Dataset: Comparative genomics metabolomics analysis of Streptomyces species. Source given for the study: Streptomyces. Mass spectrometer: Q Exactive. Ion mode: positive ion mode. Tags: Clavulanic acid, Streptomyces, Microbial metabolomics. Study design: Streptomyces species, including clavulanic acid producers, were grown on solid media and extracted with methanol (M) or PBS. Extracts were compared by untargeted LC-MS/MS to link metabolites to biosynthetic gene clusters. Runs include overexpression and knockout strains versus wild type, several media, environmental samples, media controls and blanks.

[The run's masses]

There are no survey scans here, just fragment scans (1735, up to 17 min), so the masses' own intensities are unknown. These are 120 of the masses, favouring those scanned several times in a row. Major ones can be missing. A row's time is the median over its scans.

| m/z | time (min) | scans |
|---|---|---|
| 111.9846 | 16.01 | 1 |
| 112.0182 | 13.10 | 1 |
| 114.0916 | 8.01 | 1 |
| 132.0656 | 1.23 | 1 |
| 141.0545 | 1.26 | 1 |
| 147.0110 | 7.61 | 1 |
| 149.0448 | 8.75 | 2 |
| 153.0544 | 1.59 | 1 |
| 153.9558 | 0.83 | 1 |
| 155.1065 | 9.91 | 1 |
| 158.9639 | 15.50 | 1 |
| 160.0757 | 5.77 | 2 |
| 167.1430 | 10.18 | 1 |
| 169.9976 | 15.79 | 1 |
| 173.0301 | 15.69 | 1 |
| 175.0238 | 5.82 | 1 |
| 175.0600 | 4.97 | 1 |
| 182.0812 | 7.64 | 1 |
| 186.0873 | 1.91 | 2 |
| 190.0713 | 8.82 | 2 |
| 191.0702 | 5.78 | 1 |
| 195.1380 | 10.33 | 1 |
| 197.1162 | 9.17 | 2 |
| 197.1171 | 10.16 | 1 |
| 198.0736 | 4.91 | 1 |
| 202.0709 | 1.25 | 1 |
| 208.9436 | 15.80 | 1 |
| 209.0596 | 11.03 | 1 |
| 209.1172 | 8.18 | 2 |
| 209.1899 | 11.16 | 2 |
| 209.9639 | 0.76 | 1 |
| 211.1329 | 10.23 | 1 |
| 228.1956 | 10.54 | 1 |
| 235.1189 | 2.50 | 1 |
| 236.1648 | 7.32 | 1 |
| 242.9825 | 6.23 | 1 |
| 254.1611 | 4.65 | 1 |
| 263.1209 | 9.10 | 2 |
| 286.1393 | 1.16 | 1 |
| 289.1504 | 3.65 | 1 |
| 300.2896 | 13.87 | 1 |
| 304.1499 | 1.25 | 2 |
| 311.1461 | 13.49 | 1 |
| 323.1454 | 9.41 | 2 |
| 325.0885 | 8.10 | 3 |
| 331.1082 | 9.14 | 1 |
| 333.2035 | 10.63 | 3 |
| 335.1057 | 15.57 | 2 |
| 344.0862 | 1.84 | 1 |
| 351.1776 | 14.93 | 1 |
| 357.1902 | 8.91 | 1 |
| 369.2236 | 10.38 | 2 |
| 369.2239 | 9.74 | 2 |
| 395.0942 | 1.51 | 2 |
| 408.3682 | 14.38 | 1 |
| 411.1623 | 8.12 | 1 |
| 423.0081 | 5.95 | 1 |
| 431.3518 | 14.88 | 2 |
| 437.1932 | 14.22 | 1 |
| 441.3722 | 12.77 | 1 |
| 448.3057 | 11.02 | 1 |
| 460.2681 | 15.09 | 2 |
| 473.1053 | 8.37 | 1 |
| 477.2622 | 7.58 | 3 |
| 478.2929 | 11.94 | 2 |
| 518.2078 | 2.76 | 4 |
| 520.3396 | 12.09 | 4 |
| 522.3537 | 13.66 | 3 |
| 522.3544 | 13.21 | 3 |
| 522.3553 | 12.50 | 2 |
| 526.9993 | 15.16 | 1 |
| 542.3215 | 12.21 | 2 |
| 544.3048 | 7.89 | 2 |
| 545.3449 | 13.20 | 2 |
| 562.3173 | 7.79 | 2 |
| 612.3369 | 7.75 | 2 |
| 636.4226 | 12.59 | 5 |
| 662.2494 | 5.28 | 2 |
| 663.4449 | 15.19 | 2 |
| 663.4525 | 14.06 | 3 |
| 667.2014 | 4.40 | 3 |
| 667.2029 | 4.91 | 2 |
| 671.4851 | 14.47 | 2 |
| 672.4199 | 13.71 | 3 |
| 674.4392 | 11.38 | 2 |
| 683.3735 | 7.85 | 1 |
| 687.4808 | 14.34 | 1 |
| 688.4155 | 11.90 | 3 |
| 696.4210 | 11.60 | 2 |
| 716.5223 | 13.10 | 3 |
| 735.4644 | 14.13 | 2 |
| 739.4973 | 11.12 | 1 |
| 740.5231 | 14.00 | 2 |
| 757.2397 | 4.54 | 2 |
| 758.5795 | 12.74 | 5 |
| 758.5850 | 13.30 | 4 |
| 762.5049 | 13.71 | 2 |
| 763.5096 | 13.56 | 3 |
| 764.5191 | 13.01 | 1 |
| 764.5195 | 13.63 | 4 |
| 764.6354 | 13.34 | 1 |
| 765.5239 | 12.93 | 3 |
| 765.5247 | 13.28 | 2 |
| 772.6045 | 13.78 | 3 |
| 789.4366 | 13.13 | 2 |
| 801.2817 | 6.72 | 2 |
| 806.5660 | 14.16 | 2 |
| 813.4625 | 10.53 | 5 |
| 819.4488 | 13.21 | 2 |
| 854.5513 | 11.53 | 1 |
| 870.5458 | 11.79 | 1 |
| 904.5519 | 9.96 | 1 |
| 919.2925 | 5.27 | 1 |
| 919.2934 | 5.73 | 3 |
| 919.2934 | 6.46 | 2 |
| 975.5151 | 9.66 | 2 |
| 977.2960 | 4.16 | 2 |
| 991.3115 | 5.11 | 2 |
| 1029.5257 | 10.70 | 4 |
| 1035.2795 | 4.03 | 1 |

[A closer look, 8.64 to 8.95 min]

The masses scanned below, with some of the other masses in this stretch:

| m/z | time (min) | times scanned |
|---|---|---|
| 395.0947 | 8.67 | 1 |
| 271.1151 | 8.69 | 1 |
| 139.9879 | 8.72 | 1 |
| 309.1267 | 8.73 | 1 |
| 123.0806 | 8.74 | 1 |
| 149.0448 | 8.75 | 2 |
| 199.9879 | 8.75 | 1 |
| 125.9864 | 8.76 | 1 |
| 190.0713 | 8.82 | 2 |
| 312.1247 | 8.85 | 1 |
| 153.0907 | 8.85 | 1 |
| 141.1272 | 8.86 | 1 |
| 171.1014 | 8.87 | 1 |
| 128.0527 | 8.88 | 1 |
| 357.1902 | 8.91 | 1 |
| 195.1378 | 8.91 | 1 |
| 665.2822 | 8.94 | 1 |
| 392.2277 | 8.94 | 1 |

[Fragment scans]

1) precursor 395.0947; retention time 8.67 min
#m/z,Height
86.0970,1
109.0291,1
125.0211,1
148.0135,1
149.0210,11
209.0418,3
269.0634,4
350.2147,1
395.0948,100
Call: Likely formula C16H20O10 ([M+Na]+, ion C16H20NaO10+). Confidence 0.98.
Chance of each structure for C16H20O10 [M+Na]+: CC(=O)OCC1OC(Oc2c(C)occc2=O)C(O)C(OC(C)=O)C1O (in silico), p=0.05 | CC(=O)OCC1OC(Oc2c(C)occc2=O)C(O)C(O)C1OC(C)=O (in silico), p=0.05 | other, p=0.90
Assigned peaks: 109.0291 C6H5O2+ | 125.0211 C4H6NaO3+ | 149.0210 C6H6NaO3+ | 209.0418 C8H10NaO5+ | 269.0634 C10H14NaO7+ | 395.0948 C16H20NaO10+ (precursor)

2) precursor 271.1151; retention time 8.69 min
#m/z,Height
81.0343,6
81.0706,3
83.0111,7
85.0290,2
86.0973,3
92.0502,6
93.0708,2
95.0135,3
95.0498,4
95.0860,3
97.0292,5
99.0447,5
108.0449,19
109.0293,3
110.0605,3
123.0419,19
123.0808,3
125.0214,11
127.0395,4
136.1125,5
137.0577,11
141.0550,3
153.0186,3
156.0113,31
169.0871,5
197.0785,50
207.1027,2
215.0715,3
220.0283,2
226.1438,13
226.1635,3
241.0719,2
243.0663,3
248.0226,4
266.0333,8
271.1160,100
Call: Tentative composition C11H20NaO6+. Another ion of the same compound would help confirm this. Confidence 0.79.
Assigned peaks: 81.0343 C5H5O+ | 81.0706 C6H9+ | 83.0111 C2H4NaO2+ | 85.0290 C4H5O2+ | 93.0708 C7H9+ | 95.0135 C5H3O2+ | 95.0498 C6H7O+ | 95.0860 C7H11+ | 97.0292 C5H5O2+ | 99.0447 C5H7O2+ | 109.0293 C6H5O2+ | 123.0419 C5H8NaO2+ | 123.0808 C8H11O+ | 125.0214 C4H6NaO3+ | 127.0395 C6H7O3+ | 137.0577 C6H10NaO2+ | 141.0550 C7H9O3+ | 169.0871 C9H13O3+ | 197.0785 C8H14NaO4+ | 271.1160 C11H20NaO6+ (precursor)

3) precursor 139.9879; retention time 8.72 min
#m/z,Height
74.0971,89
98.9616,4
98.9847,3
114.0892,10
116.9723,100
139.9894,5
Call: Likely inorganic or metal-containing ion. This scan alone may not settle the call. Confidence 0.78.

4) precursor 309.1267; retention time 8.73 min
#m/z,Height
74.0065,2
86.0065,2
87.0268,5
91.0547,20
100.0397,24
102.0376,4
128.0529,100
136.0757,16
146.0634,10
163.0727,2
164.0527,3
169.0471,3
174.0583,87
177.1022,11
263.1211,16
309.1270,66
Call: [M+H]+ of C15H20N2O3S, probably benzylpenilloic acid, CC1(C)SC(CNC(=O)Cc2ccccc2)NC1C(=O)O. Confidence 0.79. Likely class: Carboxylic acids and derivatives.
Chance of each structure for C15H20N2O3S [M+H]+: benzylpenilloic acid, CC1(C)SC(CNC(=O)Cc2ccccc2)NC1C(=O)O, p=0.79 | other, p=0.21
Assigned peaks: 87.0268 C4H7S+ | 91.0547 C7H7+ benzyl/tropylium | 100.0397 C4H6NO2+ | 102.0376 C4H8NS+ | 128.0529 C6H10NS+ | 136.0757 C8H10NO+ (piece *NC(=O)Cc1ccccc1) | 146.0634 C6H12NOS+ | 174.0583 C7H12NO2S+ (piece *CC1NC(C(=O)O)C(C)(C)S1) | 177.1022 C10H13N2O+ | 309.1270 C15H21N2O3S+ (precursor)

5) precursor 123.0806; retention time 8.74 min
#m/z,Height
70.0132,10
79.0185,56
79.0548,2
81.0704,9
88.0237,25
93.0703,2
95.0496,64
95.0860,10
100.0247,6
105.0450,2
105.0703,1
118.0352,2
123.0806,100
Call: Likely formula C8H10O ([M+H]+, ion C8H11O+). Confidence 0.97.
Chance of each structure for C8H10O [M+H]+: 4-Ethylphenol, CCc1ccc(O)cc1, p=0.06 | 1-Phenylethanol, CC(O)c1ccccc1, p=0.05 | 2-Methylbenzyl alcohol, Cc1ccccc1CO, p=0.04 | 2,6-Xylenol, Cc1cccc(C)c1O, p=0.03 | other, p=0.82
Assigned peaks: 79.0185 C5H3O+ | 81.0704 C6H9+ | 95.0496 C6H7O+ | 95.0860 C7H11+ | 123.0806 C8H11O+ (precursor)

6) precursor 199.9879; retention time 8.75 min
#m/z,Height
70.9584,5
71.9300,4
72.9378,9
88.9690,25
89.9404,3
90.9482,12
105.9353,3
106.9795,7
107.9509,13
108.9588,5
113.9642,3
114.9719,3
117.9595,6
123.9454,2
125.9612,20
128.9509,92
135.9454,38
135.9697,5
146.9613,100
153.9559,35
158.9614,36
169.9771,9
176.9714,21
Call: Likely inorganic or metal-containing ion. Confidence 0.80.

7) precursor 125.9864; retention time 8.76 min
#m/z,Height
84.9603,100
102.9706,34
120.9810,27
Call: Probably not a sample metabolite as such: calcium adduct ion, CaC3H4NO2+. Confidence 0.65.

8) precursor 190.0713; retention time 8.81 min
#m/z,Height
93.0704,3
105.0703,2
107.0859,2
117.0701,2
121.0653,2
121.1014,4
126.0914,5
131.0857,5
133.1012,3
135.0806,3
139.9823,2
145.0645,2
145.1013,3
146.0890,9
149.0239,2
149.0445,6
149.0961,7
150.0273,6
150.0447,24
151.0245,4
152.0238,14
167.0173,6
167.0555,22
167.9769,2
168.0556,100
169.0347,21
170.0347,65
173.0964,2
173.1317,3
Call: Likely siloxane background ion. This scan alone may not settle the call. Confidence 0.93.

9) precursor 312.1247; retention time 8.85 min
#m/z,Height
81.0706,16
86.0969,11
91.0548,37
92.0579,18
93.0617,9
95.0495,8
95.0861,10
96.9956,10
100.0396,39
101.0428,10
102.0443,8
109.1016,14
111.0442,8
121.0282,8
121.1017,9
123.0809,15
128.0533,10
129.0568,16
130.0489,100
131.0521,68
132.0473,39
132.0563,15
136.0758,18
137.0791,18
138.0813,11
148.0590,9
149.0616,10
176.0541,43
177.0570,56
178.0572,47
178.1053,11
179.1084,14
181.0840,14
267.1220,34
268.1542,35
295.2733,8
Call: Fragments with one fitting formula: 136.0758 C8H10NO+, 123.0809 C8H11O+, 121.1017 C9H13+, 111.0442 C6H7O2+, 109.1016 C8H13+, 100.0396 C4H6NO2+, 95.0861 C7H11+, 95.0495 C6H7O+, 91.0548 C7H7+, 86.0969 C5H12N+, 81.0706 C6H9+. Commonly read as 136.0758 (tyrosine immonium), 91.0548 (benzyl or tropylium), though other structures fit.

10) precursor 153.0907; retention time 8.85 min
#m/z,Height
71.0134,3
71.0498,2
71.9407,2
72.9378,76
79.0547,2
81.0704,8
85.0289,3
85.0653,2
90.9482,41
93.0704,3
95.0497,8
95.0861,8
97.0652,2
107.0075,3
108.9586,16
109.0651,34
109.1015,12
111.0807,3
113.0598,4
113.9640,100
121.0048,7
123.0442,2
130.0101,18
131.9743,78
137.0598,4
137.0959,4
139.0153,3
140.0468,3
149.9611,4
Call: The ion is C9H13O2+. Some main peaks are unassigned, so the spectrum may be mixed.

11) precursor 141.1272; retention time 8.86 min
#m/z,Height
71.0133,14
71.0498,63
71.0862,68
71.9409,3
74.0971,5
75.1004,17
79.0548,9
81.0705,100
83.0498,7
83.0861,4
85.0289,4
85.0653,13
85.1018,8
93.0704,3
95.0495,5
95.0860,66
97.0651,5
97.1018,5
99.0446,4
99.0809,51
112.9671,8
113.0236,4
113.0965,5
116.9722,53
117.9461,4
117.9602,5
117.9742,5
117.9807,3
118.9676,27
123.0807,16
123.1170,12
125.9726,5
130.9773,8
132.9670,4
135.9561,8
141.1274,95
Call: The ion is C9H17O+. Confidence 1.00.
Assigned peaks: 71.0498 C4H7O+ | 71.0862 C5H11+ | 79.0548 C6H7+ | 81.0705 C6H9+ | 83.0498 C5H7O+ | 83.0861 C6H11+ | 85.0653 C5H9O+ | 85.1018 C6H13+ | 95.0860 C7H11+ | 97.0651 C6H9O+ | 97.1018 C7H13+ | 99.0809 C6H11O+ | 113.0965 C7H13O+ | 123.1170 C9H15+ | 141.1274 C9H17O+ (precursor)

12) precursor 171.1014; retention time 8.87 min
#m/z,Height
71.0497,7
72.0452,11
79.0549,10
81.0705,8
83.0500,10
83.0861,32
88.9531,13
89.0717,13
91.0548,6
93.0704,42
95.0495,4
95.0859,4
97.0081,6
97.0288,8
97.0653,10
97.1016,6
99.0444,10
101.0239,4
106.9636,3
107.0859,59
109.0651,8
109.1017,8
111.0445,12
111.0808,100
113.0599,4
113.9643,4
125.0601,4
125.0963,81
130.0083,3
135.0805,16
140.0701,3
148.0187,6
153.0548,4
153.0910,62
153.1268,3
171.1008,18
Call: Likely formula C9H14O3 ([M+H]+, ion C9H15O3+). Confidence 0.85.
Assigned peaks: 71.0497 C4H7O+ | 79.0549 C6H7+ | 81.0705 C6H9+ | 83.0500 C5H7O+ | 83.0861 C6H11+ | 91.0548 C7H7+ | 93.0704 C7H9+ | 95.0495 C6H7O+ | 95.0859 C7H11+ | 97.0288 C5H5O2+ | 97.0653 C6H9O+ | 97.1016 C7H13+ | 99.0444 C5H7O2+ | 107.0859 C8H11+ | 109.0651 C7H9O+ | 109.1017 C8H13+ | 111.0445 C6H7O2+ | 111.0808 C7H11O+ | 113.0599 C6H9O2+ | 125.0601 C7H9O2+ | 125.0963 C8H13O+ | 135.0805 C9H11O+ | 153.0910 C9H13O2+ | 171.1008 C9H15O3+ (precursor)

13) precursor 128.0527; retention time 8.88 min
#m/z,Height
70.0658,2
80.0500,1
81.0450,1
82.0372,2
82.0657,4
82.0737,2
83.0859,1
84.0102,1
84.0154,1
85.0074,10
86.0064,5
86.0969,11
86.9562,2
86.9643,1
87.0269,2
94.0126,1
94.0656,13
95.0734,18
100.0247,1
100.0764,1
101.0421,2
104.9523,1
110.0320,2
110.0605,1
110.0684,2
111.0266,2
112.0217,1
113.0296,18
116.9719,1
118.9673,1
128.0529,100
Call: Likely formula C6H9NS ([M+H]+, ion C6H10NS+). Confidence 0.92.
Assigned peaks: 70.0658 C4H8N+ | 80.0500 C5H6N+ | 82.0657 C5H8N+ | 86.0064 C3H4NS+ | 87.0269 C4H7S+ | 94.0656 C6H8N+ | 101.0421 C5H9S+ | 111.0266 C6H7S+ | 112.0217 C5H6NS+ | 128.0529 C6H10NS+ (precursor)

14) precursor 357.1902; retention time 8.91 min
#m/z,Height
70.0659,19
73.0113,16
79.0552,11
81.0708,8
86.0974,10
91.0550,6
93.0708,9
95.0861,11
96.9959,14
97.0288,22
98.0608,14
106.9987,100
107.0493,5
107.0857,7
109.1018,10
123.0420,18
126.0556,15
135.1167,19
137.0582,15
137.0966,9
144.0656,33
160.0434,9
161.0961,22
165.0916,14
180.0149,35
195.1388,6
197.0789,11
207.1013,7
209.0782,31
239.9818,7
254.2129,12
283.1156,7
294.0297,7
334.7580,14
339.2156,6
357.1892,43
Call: Fragments with one fitting formula: 165.0916 C10H13O2+, 161.0961 C11H13O+, 144.0656 C6H10NO3+, 137.0966 C9H13O+, 126.0556 C6H8NO2+, 109.1018 C8H13+, 107.0857 C8H11+, 107.0493 C7H7O+, 98.0608 C5H8NO+, 97.0288 C5H5O2+, 95.0861 C7H11+, 91.0550 C7H7+, 70.0659 C4H8N+. Commonly read as 70.0659 (proline immonium), though other structures fit.

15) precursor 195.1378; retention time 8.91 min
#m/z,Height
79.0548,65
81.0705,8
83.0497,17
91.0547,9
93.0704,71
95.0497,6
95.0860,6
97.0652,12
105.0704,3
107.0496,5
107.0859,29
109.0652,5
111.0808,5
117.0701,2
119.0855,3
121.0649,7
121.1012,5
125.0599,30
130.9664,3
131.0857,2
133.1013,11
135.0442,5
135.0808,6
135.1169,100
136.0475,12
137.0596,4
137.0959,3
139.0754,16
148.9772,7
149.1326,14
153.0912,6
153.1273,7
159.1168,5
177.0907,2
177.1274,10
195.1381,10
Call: The ion is C12H19O2+. Confidence 1.00.
Assigned peaks: 79.0548 C6H7+ | 81.0705 C6H9+ | 83.0497 C5H7O+ | 91.0547 C7H7+ | 93.0704 C7H9+ | 95.0497 C6H7O+ | 95.0860 C7H11+ | 97.0652 C6H9O+ | 107.0496 C7H7O+ | 107.0859 C8H11+ | 109.0652 C7H9O+ | 111.0808 C7H11O+ | 121.0649 C8H9O+ | 121.1012 C9H13+ | 125.0599 C7H9O2+ | 133.1013 C10H13+ | 135.0808 C9H11O+ | 135.1169 C10H15+ | 137.0596 C8H9O2+ | 139.0754 C8H11O2+ | 149.1326 C11H17+ | 153.0912 C9H13O2+ | 153.1273 C10H17O+ | 159.1168 C12H15+ | 177.1274 C12H17O+ | 195.1381 C12H19O2+ (precursor)

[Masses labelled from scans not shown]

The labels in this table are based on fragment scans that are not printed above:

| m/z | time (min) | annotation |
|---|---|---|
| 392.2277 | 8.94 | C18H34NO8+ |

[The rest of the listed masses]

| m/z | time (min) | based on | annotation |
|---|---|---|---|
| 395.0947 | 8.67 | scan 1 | probably C16H20O10 [M+Na]+ |
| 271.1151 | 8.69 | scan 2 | tentatively C11H20NaO6+ |
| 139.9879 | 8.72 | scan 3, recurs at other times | probably an inorganic or metal-containing ion (perhaps background, or a peak's tail) |
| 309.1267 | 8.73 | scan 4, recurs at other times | likely benzylpenilloic acid, C15H20N2O3S [M+H]+ (perhaps background, or a peak's tail) |
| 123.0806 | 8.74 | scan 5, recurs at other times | probably C8H10O [M+H]+ (perhaps background, or a peak's tail) |
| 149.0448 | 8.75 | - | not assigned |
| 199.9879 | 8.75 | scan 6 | probably an inorganic or metal-containing ion |
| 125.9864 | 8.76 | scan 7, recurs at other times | probably a calcium adduct ion (perhaps background, or a peak's tail) |
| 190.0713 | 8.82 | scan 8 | probably a siloxane background ion |
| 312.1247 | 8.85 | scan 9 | not assigned |
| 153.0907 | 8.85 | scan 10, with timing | probably [M+H-H2O]+ of the molecule that gives 171.1014 (C9H14O3) |
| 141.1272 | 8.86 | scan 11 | C9H17O+ |
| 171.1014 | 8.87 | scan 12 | probably C9H14O3 [M+H]+ |
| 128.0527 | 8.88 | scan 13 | probably C6H9NS [M+H]+ |
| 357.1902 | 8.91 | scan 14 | not assigned |
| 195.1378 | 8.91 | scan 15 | C12H19O2+ |
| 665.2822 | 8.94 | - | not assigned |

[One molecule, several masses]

- At 8.87 min, 2 masses probably come from one molecule, C9H14O3: 171.1014 [M+H]+ and 153.0907 [M+H-H2O]+.